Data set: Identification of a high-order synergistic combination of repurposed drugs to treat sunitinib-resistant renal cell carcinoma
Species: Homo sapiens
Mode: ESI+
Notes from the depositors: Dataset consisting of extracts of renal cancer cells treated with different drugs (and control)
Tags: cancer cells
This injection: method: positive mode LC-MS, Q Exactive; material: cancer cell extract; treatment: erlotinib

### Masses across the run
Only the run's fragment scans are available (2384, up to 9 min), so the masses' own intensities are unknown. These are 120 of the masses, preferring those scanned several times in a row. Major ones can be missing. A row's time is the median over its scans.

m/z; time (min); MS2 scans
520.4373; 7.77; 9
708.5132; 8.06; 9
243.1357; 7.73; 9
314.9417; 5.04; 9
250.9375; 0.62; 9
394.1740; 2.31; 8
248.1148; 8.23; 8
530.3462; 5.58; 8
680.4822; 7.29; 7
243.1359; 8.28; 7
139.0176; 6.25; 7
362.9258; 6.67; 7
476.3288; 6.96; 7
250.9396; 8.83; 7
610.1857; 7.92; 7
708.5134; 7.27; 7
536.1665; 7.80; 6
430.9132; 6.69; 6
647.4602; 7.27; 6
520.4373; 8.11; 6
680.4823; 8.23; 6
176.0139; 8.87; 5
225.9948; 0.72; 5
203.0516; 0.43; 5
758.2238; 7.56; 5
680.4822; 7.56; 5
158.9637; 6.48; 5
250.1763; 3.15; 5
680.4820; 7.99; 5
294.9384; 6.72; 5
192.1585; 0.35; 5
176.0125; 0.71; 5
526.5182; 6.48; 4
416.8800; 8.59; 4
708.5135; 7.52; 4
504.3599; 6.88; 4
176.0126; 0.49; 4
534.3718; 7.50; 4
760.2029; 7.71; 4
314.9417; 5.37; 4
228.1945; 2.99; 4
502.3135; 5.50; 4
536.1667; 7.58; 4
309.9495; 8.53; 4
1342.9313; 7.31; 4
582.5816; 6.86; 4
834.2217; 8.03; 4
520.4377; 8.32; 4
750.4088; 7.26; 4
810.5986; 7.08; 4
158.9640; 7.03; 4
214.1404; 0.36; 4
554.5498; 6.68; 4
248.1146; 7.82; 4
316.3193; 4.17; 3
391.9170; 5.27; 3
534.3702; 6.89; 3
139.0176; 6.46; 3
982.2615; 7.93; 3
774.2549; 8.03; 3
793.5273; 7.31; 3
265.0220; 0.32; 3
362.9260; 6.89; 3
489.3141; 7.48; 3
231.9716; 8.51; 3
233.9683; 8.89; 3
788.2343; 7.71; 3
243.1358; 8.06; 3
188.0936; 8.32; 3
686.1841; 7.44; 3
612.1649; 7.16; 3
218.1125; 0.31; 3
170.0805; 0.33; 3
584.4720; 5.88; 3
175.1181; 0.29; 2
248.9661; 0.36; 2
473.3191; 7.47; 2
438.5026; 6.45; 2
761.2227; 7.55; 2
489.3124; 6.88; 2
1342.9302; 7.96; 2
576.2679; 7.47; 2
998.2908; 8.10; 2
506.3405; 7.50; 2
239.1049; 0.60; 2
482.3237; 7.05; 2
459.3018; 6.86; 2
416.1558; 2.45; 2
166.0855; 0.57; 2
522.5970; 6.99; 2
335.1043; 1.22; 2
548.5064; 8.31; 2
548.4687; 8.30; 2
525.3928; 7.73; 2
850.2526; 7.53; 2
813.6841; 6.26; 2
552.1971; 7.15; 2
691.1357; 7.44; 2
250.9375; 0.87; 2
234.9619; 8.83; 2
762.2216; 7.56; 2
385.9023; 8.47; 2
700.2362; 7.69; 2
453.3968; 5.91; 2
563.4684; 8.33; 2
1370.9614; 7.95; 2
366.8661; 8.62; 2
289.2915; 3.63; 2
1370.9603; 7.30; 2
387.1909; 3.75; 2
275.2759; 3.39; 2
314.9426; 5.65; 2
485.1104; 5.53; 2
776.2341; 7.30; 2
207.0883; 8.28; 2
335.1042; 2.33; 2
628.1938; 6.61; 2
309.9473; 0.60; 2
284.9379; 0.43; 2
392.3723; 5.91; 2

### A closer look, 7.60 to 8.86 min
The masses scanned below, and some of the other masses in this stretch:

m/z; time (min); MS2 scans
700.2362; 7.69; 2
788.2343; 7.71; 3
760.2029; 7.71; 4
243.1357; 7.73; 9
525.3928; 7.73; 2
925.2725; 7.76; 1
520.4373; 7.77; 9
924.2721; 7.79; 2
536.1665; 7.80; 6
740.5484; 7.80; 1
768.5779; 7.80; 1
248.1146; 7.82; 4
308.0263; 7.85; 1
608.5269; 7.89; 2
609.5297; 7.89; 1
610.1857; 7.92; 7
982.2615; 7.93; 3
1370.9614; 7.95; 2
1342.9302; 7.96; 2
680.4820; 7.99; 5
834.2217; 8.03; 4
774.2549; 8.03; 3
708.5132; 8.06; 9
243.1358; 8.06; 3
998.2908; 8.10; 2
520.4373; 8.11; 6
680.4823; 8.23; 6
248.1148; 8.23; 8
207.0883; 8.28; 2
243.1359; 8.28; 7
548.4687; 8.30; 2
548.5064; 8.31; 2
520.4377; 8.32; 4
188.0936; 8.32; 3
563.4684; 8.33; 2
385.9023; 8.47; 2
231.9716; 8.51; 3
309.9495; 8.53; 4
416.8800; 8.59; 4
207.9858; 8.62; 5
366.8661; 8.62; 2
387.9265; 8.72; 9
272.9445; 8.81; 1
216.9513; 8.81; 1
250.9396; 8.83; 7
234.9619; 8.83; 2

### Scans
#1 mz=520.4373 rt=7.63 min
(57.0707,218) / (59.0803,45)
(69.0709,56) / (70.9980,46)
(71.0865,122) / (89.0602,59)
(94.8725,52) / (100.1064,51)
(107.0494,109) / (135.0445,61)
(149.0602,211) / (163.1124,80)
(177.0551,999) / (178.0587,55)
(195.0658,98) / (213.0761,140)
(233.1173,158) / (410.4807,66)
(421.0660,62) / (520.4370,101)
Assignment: C32H58NO4+; most likely C32H54O4 as [M+NH4]+. No structure assigned. (p = 0.94).
Annotated peaks: 520.4370: precursor | 233.1173: C14H17O3+ | 195.0658: C10H11O4+ | 177.0551: C10H9O3+ | 163.1124: C11H15O+ | 149.0602: C9H9O2+ | 135.0445: C8H7O2+ | 107.0494: C7H7O+ | 71.0865: C5H11+ | 69.0709: C5H9+ | 57.0707: C4H9+

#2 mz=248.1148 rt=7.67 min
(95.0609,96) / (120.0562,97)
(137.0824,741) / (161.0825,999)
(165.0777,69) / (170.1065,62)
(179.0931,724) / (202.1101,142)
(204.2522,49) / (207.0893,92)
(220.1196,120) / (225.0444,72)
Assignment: Best ion formula, uncertain: C11H14N5O2+. (p = 0.61).
Annotated peaks: 220.1196: C10H14N5O+ (loss of CO) | 207.0893: C9H11N4O2+ (loss of C2H3N) | 202.1101: C10H12N5+ (loss of CH2O2) | 179.0931: C8H11N4O+ (loss of C3H3NO) | 165.0777: C7H9N4O+ (loss of C4H5NO) | 161.0825: C8H9N4+ (loss of C3H5NO2) | 137.0824: C6H9N4+ | 120.0562: C6H6N3+ | 95.0609: C5H7N2+

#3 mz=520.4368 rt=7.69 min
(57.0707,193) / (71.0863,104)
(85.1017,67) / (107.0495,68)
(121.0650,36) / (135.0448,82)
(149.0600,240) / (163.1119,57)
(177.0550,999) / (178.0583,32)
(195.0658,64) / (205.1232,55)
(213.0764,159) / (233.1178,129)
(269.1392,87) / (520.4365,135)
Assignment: C32H58NO4+; most likely C32H54O4 as [M+NH4]+. No structure assigned. (p = 0.95).
Annotated peaks: 520.4365: precursor | 233.1178: C14H17O3+ | 205.1232: C13H17O2+ | 195.0658: C10H11O4+ | 177.0550: C10H9O3+ | 163.1119: C11H15O+ | 149.0600: C9H9O2+ | 135.0448: C8H7O2+ | 107.0495: C7H7O+ | 85.1017: C6H13+ | 71.0863: C5H11+ | 57.0707: C4H9+

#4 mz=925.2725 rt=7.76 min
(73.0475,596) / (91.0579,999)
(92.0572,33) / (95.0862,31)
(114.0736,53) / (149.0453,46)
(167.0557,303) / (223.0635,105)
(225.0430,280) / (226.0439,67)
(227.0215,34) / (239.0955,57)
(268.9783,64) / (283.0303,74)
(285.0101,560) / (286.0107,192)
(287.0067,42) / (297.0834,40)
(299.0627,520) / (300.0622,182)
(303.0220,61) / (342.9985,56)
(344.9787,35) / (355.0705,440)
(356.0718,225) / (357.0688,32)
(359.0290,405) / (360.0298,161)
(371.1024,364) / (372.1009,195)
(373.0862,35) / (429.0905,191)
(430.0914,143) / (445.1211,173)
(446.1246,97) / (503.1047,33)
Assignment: Likely siloxane background ion. (p = 0.95)

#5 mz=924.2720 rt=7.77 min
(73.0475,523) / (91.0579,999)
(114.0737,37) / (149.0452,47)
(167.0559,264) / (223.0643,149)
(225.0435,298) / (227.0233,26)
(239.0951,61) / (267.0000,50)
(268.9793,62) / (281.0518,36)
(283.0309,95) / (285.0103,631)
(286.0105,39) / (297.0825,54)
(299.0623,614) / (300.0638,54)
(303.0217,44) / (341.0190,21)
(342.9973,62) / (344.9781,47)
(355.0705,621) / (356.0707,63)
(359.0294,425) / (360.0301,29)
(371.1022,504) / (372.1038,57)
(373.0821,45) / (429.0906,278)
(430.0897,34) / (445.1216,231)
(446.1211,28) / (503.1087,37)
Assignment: Likely siloxane background ion. (p = 0.95)

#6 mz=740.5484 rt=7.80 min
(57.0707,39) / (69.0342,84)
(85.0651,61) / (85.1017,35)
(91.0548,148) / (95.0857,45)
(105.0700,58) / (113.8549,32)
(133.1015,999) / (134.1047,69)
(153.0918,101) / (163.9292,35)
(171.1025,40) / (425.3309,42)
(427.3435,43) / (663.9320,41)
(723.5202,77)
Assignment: Best ion formula, uncertain: C45H74NO7+. (p = 0.68).
Candidates for C45H70O7 [M+NH4]+, with the chance of each: CCCCCCCCCCCCCCCC(=O)OCC(O)C1OC(c2ccc(CCC)cc2)OC2C(CCC)OC(c3ccc(CCC)cc3)OC12 (in silico): 0.12 | CCCCCCCCCCCCCCCC(=O)OC(CO)C1OC(c2ccc(CCC)cc2)OC2C(CCC)OC(c3ccc(CCC)cc3)OC12 (in silico): 0.03 | something else: 0.85
Annotated peaks: 723.5202: C45H71O7+ (loss of NH3) | 171.1025: C9H15O3+ | 153.0918: C9H13O2+ | 133.1015: C10H13+ | 105.0700: C8H9+ | 95.0857: C7H11+ | 91.0548: C7H7+ | 85.0651: C5H9O+ | 69.0342: C4H5O+

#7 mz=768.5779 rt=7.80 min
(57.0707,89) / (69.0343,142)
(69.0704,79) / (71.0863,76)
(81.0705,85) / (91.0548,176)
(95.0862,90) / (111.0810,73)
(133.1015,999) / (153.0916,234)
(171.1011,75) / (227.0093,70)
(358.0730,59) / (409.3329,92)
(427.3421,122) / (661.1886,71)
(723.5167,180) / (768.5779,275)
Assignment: C47H78NO7+; most likely C47H74O7 as [M+NH4]+. No structure assigned. This scan alone may not settle the call. (p = 0.75).
Candidates for C47H74O7 [M+NH4]+, with the chance of each: CCCCCCCCCCCCCCCCCC(=O)OCC(O)C1OC(c2ccc(CCC)cc2)OC2C(CCC)OC(c3ccc(CCC)cc3)OC12 (in silico): 0.06 | CCCCCCCCCCCCCCCCCC(=O)OC(CO)C1OC(c2ccc(CCC)cc2)OC2C(CCC)OC(c3ccc(CCC)cc3)OC12 (in silico): 0.04 | something else: 0.90
Annotated peaks: 768.5779: precursor | 723.5167: C45H71O7+ (loss of C2H7N) | 427.3421: C25H47O5+ | 171.1011: C9H15O3+ | 153.0916: C9H13O2+ | 133.1015: C10H13+ | 111.0810: C7H11O+ | 95.0862: C7H11+ | 91.0548: C7H7+ | 81.0705: C6H9+ | 71.0863: C5H11+ | 69.0704: C5H9+ | 69.0343: C4H5O+ | 57.0707: C4H9+

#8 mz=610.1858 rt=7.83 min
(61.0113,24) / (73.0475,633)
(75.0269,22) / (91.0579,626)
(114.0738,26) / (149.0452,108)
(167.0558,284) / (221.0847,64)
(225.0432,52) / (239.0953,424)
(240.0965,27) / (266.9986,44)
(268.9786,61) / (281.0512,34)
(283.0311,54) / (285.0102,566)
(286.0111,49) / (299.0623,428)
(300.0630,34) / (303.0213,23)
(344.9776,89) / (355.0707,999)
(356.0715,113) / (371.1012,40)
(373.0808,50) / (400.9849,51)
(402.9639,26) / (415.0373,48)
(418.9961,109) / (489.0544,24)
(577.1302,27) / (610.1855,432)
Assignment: Likely siloxane background ion. (p = 0.95)

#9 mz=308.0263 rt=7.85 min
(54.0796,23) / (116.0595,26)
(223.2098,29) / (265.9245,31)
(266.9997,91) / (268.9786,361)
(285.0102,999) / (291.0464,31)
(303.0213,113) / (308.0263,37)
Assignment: Likely siloxane background ion. (p = 0.95)

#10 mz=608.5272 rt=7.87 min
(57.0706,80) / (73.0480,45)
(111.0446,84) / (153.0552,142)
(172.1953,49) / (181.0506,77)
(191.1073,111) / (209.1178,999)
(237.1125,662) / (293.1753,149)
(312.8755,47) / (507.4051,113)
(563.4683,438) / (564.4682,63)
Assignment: Best ion formula, uncertain: C37H70NO5+. (p = 0.59).
Annotated peaks: 563.4683: C35H63O5+ (loss of C2H7N) | 507.4051: C31H55O5+ | 293.1753: C17H25O4+ | 237.1125: C13H17O4+ | 209.1178: C12H17O3+ | 191.1073: C12H15O2+ | 181.0506: C9H9O4+ | 153.0552: C8H9O3+ | 111.0446: C6H7O2+ | 57.0706: C4H9+

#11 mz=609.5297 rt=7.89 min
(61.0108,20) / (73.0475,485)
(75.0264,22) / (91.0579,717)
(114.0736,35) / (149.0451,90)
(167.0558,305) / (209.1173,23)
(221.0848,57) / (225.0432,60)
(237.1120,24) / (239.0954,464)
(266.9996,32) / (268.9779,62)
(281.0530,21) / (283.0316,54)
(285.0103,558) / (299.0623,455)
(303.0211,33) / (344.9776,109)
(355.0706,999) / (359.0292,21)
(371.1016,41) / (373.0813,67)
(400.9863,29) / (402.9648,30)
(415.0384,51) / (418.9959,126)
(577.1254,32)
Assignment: Likely siloxane background ion. (p = 0.95)

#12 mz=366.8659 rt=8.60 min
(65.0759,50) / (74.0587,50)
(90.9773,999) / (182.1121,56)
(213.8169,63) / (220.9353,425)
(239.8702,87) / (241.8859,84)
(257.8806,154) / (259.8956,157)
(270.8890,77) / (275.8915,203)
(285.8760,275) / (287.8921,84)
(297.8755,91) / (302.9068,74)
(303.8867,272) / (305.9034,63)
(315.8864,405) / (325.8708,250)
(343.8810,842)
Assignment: Likely inorganic or metal-containing ion. (p = 0.80)

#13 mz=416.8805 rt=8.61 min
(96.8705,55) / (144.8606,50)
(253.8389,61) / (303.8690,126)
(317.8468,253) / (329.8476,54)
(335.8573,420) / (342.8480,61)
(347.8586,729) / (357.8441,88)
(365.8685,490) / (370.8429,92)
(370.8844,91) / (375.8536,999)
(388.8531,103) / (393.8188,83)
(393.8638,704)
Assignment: Likely inorganic or metal-containing ion. (p = 0.80)

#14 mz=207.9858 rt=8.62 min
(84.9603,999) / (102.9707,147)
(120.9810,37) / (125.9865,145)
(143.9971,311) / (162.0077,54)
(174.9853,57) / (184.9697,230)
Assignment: Likely inorganic or metal-containing ion. (p = 0.80)

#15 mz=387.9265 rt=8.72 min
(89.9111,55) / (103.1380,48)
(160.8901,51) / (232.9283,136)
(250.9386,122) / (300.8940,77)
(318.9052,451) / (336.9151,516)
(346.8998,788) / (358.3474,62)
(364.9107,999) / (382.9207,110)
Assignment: Likely inorganic or metal-containing ion. (p = 0.80)

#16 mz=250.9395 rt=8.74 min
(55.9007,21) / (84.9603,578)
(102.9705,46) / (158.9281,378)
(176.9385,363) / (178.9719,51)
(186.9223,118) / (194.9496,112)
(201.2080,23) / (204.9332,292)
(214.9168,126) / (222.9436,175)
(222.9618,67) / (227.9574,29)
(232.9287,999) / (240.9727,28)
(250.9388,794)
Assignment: Likely inorganic or metal-containing ion. (p = 0.80)

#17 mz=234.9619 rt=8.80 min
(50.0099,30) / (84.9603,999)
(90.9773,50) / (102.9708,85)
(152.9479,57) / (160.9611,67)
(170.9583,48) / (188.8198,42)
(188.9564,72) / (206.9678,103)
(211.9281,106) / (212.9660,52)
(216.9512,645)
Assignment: Likely inorganic or metal-containing ion. (p = 0.80)

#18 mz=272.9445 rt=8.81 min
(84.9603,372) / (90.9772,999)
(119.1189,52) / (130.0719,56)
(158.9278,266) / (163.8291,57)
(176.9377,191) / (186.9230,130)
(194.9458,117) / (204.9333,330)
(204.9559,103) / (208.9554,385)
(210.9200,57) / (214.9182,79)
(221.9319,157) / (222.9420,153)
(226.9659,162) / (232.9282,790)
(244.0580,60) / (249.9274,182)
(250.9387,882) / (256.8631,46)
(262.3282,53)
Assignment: Likely inorganic or metal-containing ion. (p = 0.80)

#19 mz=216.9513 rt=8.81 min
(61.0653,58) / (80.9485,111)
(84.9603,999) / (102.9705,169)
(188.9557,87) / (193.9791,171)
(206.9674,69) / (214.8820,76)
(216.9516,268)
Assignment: Likely inorganic or metal-containing ion. (p = 0.80)

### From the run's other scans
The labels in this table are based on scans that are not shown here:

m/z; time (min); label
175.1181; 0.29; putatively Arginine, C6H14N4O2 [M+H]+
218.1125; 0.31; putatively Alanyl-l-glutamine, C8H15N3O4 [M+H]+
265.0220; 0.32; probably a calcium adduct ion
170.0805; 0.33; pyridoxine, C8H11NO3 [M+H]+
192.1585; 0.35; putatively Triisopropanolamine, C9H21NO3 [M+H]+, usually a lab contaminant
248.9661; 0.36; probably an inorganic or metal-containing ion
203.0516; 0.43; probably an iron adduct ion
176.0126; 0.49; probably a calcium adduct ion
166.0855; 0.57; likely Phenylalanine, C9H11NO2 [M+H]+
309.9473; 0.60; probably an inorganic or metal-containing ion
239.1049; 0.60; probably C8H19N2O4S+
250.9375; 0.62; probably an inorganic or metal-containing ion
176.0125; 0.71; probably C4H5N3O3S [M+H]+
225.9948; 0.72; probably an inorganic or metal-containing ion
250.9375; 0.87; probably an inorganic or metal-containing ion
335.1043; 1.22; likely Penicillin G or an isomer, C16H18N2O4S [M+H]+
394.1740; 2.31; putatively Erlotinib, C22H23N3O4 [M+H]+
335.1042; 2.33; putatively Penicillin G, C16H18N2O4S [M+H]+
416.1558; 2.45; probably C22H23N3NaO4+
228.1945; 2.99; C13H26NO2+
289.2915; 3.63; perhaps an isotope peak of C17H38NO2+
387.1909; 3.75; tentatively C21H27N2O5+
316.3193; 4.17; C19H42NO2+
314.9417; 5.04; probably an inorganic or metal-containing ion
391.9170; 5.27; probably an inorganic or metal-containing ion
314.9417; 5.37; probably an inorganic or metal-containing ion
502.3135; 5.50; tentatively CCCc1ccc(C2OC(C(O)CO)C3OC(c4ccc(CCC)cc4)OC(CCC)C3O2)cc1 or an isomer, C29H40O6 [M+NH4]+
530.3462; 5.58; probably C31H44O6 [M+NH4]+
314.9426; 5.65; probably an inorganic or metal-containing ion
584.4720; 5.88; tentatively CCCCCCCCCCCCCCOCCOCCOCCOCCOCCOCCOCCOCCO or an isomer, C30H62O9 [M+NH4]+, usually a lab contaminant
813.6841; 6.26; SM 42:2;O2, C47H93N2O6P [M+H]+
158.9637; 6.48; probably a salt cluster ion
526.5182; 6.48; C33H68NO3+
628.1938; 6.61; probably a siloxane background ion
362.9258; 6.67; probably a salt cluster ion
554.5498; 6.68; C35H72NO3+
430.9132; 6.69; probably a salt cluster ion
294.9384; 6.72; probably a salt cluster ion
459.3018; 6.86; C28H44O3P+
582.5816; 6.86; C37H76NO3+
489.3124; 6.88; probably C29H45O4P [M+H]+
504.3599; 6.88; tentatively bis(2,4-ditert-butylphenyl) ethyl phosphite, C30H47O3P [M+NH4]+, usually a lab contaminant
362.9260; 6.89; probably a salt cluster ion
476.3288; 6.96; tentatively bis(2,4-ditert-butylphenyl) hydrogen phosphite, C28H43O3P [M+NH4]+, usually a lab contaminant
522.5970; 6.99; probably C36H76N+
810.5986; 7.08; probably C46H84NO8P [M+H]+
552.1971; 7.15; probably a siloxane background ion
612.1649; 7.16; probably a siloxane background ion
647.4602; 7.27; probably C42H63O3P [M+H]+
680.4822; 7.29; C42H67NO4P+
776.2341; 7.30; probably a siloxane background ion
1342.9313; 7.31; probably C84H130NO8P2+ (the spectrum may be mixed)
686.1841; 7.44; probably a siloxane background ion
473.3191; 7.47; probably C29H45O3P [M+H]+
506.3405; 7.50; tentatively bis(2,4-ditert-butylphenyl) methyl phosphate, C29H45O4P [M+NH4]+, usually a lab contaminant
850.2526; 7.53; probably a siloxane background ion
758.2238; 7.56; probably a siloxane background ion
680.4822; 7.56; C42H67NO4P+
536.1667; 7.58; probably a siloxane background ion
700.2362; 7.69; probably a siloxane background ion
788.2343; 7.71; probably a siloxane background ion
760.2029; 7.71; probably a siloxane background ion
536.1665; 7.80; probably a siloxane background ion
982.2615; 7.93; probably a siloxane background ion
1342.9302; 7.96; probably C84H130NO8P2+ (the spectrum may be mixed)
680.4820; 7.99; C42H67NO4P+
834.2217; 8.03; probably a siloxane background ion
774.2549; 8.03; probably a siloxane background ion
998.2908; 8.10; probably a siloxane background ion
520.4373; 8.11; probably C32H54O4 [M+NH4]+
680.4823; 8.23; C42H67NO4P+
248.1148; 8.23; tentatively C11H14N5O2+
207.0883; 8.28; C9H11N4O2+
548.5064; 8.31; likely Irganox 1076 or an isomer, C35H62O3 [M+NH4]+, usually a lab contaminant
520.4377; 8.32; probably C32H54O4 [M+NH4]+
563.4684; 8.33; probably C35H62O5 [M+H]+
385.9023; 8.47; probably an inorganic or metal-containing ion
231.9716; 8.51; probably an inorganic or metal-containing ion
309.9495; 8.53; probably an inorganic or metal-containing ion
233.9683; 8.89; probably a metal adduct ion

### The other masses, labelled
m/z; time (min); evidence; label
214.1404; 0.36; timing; probably [M+Na]+ of the molecule that gives 192.1585 (putatively Triisopropanolamine), usually a lab contaminant
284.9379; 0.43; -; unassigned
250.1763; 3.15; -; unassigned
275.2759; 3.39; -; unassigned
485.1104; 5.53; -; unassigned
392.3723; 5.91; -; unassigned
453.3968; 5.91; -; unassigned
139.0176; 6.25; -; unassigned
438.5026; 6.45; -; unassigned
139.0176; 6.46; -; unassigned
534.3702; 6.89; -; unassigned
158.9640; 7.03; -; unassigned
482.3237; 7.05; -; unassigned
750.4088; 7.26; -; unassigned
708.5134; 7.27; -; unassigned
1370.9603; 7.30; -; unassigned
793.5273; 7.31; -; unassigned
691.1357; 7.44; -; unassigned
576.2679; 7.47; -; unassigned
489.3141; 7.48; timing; probably [M+H]+ of the molecule that gives 506.3405 (tentatively bis(2,4-ditert-butylphenyl) methyl phosphate), usually a lab contaminant
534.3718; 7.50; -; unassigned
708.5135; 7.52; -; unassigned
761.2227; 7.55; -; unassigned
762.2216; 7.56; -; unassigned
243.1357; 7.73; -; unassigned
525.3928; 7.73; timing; probably [M+Na]+ of the molecule that gives 520.4373 (C32H54O4)
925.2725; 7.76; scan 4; probably a siloxane background ion
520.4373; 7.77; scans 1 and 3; probably C32H54O4 [M+NH4]+
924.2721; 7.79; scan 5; probably a siloxane background ion
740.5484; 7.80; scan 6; tentatively C45H74NO7+
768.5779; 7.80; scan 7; probably C47H74O7 [M+NH4]+
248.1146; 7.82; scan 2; tentatively C11H14N5O2+
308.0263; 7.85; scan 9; probably a siloxane background ion
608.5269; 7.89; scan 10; tentatively C37H70NO5+
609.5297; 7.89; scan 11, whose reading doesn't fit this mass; unassigned
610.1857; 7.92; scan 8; probably a siloxane background ion
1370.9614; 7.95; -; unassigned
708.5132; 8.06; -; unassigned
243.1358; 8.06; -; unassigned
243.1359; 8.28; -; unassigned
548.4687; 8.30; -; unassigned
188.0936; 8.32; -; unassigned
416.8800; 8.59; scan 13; probably an inorganic or metal-containing ion
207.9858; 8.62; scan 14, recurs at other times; probably an inorganic or metal-containing ion (perhaps background, or a peak's tail)
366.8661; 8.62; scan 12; probably an inorganic or metal-containing ion
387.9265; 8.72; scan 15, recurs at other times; probably an inorganic or metal-containing ion (perhaps background, or a peak's tail)
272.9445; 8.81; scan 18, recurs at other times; probably an inorganic or metal-containing ion (perhaps background, or a peak's tail)
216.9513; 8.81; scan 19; probably an inorganic or metal-containing ion
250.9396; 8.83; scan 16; probably an inorganic or metal-containing ion
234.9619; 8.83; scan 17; probably an inorganic or metal-containing ion
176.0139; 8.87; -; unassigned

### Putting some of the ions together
- At 0.35 min, 2 masses probably come from one molecule, putatively Triisopropanolamine (C9H21NO3), usually a lab contaminant: 192.1585 [M+H]+ and 214.1404 [M+Na]+.
- At 7.50 min, 2 masses probably come from one molecule, tentatively bis(2,4-ditert-butylphenyl) methyl phosphate (C29H45O4P), usually a lab contaminant: 506.3405 [M+NH4]+ and 489.3141 [M+H]+.
- At 7.77 min, 2 masses probably come from one molecule, C32H54O4: 520.4373 [M+NH4]+ and 525.3928 [M+Na]+.